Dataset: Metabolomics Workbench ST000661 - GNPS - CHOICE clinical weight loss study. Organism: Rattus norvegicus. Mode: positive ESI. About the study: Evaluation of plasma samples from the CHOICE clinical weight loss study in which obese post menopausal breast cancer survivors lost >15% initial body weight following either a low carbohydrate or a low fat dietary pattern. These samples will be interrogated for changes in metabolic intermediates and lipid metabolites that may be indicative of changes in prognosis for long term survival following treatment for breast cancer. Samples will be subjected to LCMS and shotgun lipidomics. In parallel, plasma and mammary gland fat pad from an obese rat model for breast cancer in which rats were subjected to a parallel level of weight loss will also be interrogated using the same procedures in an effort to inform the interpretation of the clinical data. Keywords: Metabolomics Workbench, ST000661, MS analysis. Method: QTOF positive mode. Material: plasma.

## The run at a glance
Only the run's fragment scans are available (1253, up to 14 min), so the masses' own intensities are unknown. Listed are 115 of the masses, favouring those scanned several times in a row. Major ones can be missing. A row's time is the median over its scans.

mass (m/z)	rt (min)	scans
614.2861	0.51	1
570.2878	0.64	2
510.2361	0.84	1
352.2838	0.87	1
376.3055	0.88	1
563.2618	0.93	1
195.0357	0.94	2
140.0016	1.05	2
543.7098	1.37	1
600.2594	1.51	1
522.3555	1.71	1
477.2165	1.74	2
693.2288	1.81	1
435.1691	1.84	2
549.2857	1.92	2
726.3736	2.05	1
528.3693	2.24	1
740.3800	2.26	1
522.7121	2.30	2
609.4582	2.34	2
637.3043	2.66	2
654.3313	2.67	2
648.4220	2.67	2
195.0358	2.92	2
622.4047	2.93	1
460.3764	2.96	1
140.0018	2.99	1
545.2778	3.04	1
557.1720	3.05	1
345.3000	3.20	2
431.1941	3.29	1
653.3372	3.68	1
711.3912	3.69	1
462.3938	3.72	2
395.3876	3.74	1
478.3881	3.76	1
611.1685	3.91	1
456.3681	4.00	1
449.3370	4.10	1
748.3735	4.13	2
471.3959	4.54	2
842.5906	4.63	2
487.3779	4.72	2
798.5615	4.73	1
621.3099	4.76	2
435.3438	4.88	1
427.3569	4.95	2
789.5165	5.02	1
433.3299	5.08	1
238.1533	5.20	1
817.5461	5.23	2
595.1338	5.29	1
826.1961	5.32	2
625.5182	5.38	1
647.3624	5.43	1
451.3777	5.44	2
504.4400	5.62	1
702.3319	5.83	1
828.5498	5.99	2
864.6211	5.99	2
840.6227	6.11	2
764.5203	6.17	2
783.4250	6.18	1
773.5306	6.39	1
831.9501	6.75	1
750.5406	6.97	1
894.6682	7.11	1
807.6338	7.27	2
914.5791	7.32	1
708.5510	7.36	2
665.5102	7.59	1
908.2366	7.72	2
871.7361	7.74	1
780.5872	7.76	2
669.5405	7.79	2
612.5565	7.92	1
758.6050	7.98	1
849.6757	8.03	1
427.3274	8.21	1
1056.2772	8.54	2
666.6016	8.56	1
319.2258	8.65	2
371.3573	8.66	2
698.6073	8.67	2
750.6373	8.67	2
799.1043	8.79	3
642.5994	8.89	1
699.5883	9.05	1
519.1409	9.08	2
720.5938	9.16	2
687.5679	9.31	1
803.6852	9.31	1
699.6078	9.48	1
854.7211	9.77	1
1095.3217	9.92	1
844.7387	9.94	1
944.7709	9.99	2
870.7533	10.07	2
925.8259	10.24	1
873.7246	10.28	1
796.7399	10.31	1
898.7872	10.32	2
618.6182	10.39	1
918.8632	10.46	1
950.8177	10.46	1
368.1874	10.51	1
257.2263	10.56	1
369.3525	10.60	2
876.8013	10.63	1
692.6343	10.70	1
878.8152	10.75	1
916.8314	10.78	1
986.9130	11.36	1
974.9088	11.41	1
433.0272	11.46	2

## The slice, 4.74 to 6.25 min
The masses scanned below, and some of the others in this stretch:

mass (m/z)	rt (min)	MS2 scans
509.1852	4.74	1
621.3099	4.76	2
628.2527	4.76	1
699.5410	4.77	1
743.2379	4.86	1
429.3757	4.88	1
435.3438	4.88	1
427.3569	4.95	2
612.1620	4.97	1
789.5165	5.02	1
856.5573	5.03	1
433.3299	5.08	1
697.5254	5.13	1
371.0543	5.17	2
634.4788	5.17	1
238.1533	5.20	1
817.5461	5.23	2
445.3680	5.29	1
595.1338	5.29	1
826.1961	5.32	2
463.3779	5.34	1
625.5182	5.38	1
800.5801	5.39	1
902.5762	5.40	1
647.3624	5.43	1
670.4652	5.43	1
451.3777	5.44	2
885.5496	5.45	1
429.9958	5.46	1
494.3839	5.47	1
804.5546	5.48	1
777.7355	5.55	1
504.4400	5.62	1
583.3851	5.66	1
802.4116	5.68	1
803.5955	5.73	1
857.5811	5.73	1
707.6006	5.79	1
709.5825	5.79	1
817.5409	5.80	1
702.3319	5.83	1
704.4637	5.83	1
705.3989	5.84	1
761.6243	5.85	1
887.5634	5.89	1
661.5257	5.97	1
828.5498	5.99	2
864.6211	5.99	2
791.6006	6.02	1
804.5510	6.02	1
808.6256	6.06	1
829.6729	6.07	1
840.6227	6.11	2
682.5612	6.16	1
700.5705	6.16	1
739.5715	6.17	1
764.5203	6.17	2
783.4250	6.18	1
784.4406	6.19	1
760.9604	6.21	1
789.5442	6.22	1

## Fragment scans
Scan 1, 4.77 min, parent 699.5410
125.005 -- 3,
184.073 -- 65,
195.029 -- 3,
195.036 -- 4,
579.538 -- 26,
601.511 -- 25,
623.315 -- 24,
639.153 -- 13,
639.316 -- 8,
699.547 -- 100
Lipid: SM 34:3;O2 (C39H75N2O6P, [M+H]+).
Annotated peaks: 699.547: C39H76N2O6P+ (precursor) | 184.073: C5H15NO4P+

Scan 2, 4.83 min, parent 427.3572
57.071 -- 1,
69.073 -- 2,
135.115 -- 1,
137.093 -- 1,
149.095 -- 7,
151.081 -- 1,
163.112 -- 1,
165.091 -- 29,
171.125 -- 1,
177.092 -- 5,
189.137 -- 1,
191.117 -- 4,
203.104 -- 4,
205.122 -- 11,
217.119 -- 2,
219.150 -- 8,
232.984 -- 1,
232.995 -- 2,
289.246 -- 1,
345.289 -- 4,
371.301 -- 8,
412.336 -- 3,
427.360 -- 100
C29H47O2+; most likely C29H46O2 as [M+H]+. No structure assigned. Estimated probability 0.93. Class: Prenol lipids.
Annotated peaks: 427.360: C29H47O2+ (precursor) | 412.336: C28H44O2+• | 205.122: C13H17O2+ | 177.092: C11H13O2+ | 165.091: C10H13O2+ | 163.112: C11H15O+ | 149.095: C10H13O+
Ranked candidates for C29H46O2 [M+H]+: CC(C)=CCCC(C)=CCCC(C)CCCC1(C)CCc2c(C)c(O)c(C)c(C)c2O1 0.29 | Cc1c(C)c2c(c(C)c1O)CCC(C)(CCCC(C)CC=CC(C)C=CCC(C)C)O2 0.08 | C=CC(C(C)CCC=C(C)CCCC(C)C)C1(C)CCc2c(C)c(O)c(C)c(C)c2O1 0.05 | not listed 0.58

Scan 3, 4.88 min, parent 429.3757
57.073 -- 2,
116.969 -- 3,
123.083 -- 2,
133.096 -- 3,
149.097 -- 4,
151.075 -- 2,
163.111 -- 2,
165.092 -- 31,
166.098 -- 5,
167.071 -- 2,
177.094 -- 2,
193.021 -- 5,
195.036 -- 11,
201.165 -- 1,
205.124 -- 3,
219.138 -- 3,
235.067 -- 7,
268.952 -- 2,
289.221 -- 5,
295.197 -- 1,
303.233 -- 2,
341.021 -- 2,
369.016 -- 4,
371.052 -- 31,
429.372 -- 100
Fragments with one fitting formula: 167.071 C9H11O3+, 149.097 C10H13O+. No confident formula. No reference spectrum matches.

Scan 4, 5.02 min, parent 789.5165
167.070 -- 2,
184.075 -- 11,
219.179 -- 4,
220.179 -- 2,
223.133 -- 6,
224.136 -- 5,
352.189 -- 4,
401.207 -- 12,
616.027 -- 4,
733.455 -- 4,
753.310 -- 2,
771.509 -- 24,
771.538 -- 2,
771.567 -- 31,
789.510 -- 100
Neutral losses: H2O to 771.509, C4H8 to 733.455. No confident formula. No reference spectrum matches.

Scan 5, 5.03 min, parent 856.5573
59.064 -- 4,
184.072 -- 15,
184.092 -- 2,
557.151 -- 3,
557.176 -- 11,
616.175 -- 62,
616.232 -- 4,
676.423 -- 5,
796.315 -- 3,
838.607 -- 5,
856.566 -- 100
Ion formula probably C46H81NO11P+. The selected precursor is its M+2 isotope peak.

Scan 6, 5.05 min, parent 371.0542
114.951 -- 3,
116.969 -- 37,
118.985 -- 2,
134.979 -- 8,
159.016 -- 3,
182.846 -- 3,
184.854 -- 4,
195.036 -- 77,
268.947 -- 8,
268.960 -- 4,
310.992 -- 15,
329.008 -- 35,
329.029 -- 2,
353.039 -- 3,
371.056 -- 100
Reads as metal adduct ion. Estimated probability 0.78.

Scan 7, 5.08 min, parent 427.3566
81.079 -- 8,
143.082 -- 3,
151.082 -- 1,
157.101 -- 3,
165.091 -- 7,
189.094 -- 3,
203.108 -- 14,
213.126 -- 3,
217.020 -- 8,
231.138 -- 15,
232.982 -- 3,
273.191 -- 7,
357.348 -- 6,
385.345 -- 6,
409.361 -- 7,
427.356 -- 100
Ion formula probably C29H47O2+. A better scan would help confirm this.

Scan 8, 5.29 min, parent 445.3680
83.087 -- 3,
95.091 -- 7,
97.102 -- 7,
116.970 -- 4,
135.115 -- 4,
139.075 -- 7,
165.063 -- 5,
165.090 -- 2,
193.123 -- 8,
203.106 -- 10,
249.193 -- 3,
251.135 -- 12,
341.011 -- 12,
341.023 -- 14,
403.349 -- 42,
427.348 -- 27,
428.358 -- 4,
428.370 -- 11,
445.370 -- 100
The ion is C29H49O3+. A better scan would help confirm this.

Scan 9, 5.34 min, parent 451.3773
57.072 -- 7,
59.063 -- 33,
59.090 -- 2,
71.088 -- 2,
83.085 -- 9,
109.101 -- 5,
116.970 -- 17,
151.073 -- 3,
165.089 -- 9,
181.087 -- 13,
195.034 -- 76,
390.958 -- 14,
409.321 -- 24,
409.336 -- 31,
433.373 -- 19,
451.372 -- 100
Fragments with one fitting formula: 109.101 C8H13+, 83.085 C6H11+. No confident formula. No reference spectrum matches.

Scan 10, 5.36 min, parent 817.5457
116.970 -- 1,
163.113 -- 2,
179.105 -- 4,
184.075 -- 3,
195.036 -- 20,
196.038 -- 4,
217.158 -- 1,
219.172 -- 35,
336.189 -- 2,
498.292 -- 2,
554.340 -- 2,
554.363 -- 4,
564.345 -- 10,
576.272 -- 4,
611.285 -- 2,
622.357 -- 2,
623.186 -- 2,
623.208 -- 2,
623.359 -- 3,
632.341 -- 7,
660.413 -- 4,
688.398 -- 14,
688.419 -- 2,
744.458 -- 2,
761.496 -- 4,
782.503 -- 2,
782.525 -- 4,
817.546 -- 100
Ion formula probably C48H73N4O7+. Estimated probability 0.73. Class: Benzene and substituted derivatives. A better scan would help confirm this.
Annotated peaks: 817.546: C48H73N4O7+ (precursor) | 761.496: C45H67N3O7+• | 744.458: C44H62N3O7+ loss of C4H11N | 688.419: C42H58NO7+ | 688.398: C40H54N3O7+ | 660.413: C40H56N2O6+• | 576.272: C32H38N3O7+ | 564.345: C33H46N3O5+ | 554.363: C37H48NO3+ | 554.340: C35H44N3O3+ | 219.172: C13H21N3+• | 217.158: C15H21O+ | 184.075: C12H10NO+ | 179.105: C9H13N3O+• | 163.113: C11H15O+

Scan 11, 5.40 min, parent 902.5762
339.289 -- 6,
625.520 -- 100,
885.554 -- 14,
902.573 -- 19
Fragments are those of a phosphatidylinositol. Mass fits PI 38:5, C47H81O13P, as [M+NH4]+.
Annotated peaks: 902.573: C47H85NO13P+ (precursor) | 885.554: C47H82O13P+ loss of NH3 | 339.289: C21H39O3+

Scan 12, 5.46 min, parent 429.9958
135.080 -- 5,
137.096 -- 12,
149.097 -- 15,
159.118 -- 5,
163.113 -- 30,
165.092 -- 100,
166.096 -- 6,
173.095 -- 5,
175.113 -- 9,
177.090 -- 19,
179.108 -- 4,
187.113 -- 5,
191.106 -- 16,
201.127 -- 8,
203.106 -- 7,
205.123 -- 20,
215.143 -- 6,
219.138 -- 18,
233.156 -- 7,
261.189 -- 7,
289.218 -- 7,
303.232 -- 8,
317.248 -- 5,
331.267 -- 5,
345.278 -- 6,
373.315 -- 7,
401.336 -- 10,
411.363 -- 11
Fragments with one fitting formula: 163.113 C11H15O+, 149.097 C10H13O+. No confident formula. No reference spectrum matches.

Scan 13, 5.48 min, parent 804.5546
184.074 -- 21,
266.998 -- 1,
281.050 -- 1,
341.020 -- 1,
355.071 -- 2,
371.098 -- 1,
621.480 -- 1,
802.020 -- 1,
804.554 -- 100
Fragments are those of a phosphatidylcholine. Mass fits PC 38:7, C46H78NO8P, as [M+H]+.
Annotated peaks: 804.554: C46H79NO8P+ (precursor) | 184.074: C5H15NO4P+

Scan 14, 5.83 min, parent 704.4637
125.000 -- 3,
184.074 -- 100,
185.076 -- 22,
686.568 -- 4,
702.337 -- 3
ether phosphatidylcholine; PC O-32:8; C40H66NO7P; [M+H]+. Sum composition; the individual chains are not resolved.
Annotated peaks: 184.074: C5H15NO4P+

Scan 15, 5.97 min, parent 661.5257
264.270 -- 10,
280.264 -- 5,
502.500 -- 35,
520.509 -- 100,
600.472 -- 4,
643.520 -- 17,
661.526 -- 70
Likely the lipid PE-Cer 34:1;O2 (C36H73N2O6P, [M+H]+). Estimated probability 0.73.
Annotated peaks: 661.526: C36H74N2O6P+ (precursor) | 643.520: C36H72N2O5P+ loss of H2O | 520.509: C34H66NO2+ | 502.500: C34H64NO+ | 280.264: C18H34NO+ | 264.270: C18H34N+

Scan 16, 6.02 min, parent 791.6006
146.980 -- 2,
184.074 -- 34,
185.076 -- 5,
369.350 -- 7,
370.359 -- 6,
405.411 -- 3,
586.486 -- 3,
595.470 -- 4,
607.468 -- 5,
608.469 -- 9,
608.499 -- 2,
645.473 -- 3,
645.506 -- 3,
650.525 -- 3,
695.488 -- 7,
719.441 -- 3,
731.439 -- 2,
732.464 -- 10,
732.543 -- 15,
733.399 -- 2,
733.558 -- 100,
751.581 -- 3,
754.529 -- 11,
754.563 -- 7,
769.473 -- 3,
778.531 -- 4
Ion formula probably C46H84N2O6P+. Estimated probability 0.67.
Annotated peaks: 733.558: C44H78O6P+ loss of C2H6N2 | 732.543: C44H77O6P+• | 369.350: C22H45N2O2+ | 184.074: C5H15NO4P+

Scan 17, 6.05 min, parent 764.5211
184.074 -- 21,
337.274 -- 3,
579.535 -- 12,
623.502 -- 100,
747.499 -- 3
Ion formula probably C43H75NO8P+. A better scan would help confirm this.

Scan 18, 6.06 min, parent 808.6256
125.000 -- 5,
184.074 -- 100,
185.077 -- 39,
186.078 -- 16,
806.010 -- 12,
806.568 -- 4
The ion is best explained as C47H87NO7P+.
Annotated peaks: 184.074: C5H15NO4P+ | 125.000: C2H6O4P+

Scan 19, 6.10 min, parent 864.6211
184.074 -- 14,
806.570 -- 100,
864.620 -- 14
Ion formula probably C46H88NO13+. The selected precursor is its M+2 isotope peak.

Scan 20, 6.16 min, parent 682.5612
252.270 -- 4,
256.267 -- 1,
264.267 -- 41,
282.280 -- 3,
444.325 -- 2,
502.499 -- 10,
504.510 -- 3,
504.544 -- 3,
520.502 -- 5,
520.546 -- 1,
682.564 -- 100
The ion is C40H76NO7+. Another ion of the same compound would help confirm this.

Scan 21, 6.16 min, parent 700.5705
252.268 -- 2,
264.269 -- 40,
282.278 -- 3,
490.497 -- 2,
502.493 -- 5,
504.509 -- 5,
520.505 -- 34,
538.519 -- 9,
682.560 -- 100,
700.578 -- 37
The fragments point to hexosylceramide: HexCer 18:1;O2/16:0, C40H77NO8, [M+H]+. Double-bond positions are not determined.
Annotated peaks: 700.578: C40H78NO8+ (precursor) | 682.560: C40H76NO7+ loss of H2O | 538.519: C34H68NO3+ | 264.269: C18H34N+

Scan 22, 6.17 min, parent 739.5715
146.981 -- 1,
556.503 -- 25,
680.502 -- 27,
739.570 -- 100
C40H81N2NaO6P+; most likely C40H81N2O6P as [M+Na]+. No structure assigned. Estimated probability 0.89. Class: Sphingolipids.
Annotated peaks: 739.570: C40H81N2NaO6P+ (precursor) | 680.502: C37H72NNaO6P+ loss of C3H9N

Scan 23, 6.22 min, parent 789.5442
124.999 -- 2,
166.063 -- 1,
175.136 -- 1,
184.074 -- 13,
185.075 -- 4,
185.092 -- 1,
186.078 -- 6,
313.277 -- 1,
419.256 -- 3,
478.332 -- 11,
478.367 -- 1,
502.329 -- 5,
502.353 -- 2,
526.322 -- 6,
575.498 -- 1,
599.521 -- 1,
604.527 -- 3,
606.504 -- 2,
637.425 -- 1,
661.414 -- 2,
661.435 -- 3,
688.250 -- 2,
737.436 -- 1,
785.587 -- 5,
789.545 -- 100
Ion formula probably C42H79NO10P+. The selected precursor is its M+1 isotope peak. Estimated probability 0.51.

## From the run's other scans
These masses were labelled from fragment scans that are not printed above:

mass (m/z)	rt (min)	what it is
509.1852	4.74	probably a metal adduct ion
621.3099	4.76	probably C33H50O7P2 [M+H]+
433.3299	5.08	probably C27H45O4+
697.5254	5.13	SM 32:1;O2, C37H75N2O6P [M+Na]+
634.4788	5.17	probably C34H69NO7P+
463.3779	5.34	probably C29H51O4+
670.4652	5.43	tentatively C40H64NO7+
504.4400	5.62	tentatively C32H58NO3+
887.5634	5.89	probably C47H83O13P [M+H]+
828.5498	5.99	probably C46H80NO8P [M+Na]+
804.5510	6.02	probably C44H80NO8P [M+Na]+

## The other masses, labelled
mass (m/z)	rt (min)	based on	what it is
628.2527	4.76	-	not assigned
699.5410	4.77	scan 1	SM 34:3;O2, C39H75N2O6P [M+H]+
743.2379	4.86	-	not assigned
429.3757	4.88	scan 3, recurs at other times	not assigned (perhaps background, or a peak's tail)
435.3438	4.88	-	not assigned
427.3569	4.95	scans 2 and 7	probably C29H46O2 [M+H]+
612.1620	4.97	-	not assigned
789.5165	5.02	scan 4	not assigned
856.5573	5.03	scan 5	perhaps an isotope peak of C46H81NO11P+
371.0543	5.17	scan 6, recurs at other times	probably a metal adduct ion (perhaps background, or a peak's tail)
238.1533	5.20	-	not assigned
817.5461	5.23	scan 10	tentatively C48H73N4O7+
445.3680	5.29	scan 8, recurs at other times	probably C29H49O3+ (perhaps background, or a peak's tail)
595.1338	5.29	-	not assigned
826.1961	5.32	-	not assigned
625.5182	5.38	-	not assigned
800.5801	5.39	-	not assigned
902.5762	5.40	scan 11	PI 38:5, C47H81O13P [M+NH4]+
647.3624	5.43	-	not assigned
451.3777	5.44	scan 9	not assigned
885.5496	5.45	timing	probably [M+H]+ of the molecule that gives 902.5762 (PI 38:5)
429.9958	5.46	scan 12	not assigned
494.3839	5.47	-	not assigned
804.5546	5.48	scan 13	PC 38:7, C46H78NO8P [M+H]+
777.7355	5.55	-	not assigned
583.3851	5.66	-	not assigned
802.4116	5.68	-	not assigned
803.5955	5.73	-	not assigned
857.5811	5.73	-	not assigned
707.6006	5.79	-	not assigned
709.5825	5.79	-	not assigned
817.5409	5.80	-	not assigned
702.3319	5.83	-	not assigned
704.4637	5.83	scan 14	PC O-32:8, C40H66NO7P [M+H]+
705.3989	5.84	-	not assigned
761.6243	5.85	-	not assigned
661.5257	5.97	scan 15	likely PE-Cer 34:1;O2, C36H73N2O6P [M+H]+
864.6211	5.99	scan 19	perhaps an isotope peak of C46H88NO13+
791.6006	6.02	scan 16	tentatively C46H84N2O6P+
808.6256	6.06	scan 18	C47H87NO7P+
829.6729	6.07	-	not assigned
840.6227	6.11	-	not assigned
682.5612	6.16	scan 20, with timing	probably [M+H-H2O]+ of the molecule that gives 700.5705 (HexCer 18:1;O2/16:0)
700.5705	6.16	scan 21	HexCer 18:1;O2/16:0, C40H77NO8 [M+H]+
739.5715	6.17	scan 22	probably C40H81N2O6P [M+Na]+
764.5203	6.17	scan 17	tentatively C43H75NO8P+
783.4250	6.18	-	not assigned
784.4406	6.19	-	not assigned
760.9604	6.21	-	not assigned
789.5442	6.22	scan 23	perhaps an isotope peak of C42H79NO10P+

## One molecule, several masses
- At 5.40 min, 2 masses probably come from one molecule, PI 38:5 (C47H81O13P): 902.5762 [M+NH4]+ and 885.5496 [M+H]+.
- At 6.16 min, 2 masses probably come from one molecule, HexCer 18:1;O2/16:0 (C40H77NO8): 700.5705 [M+H]+ and 682.5612 [M+H-H2O]+.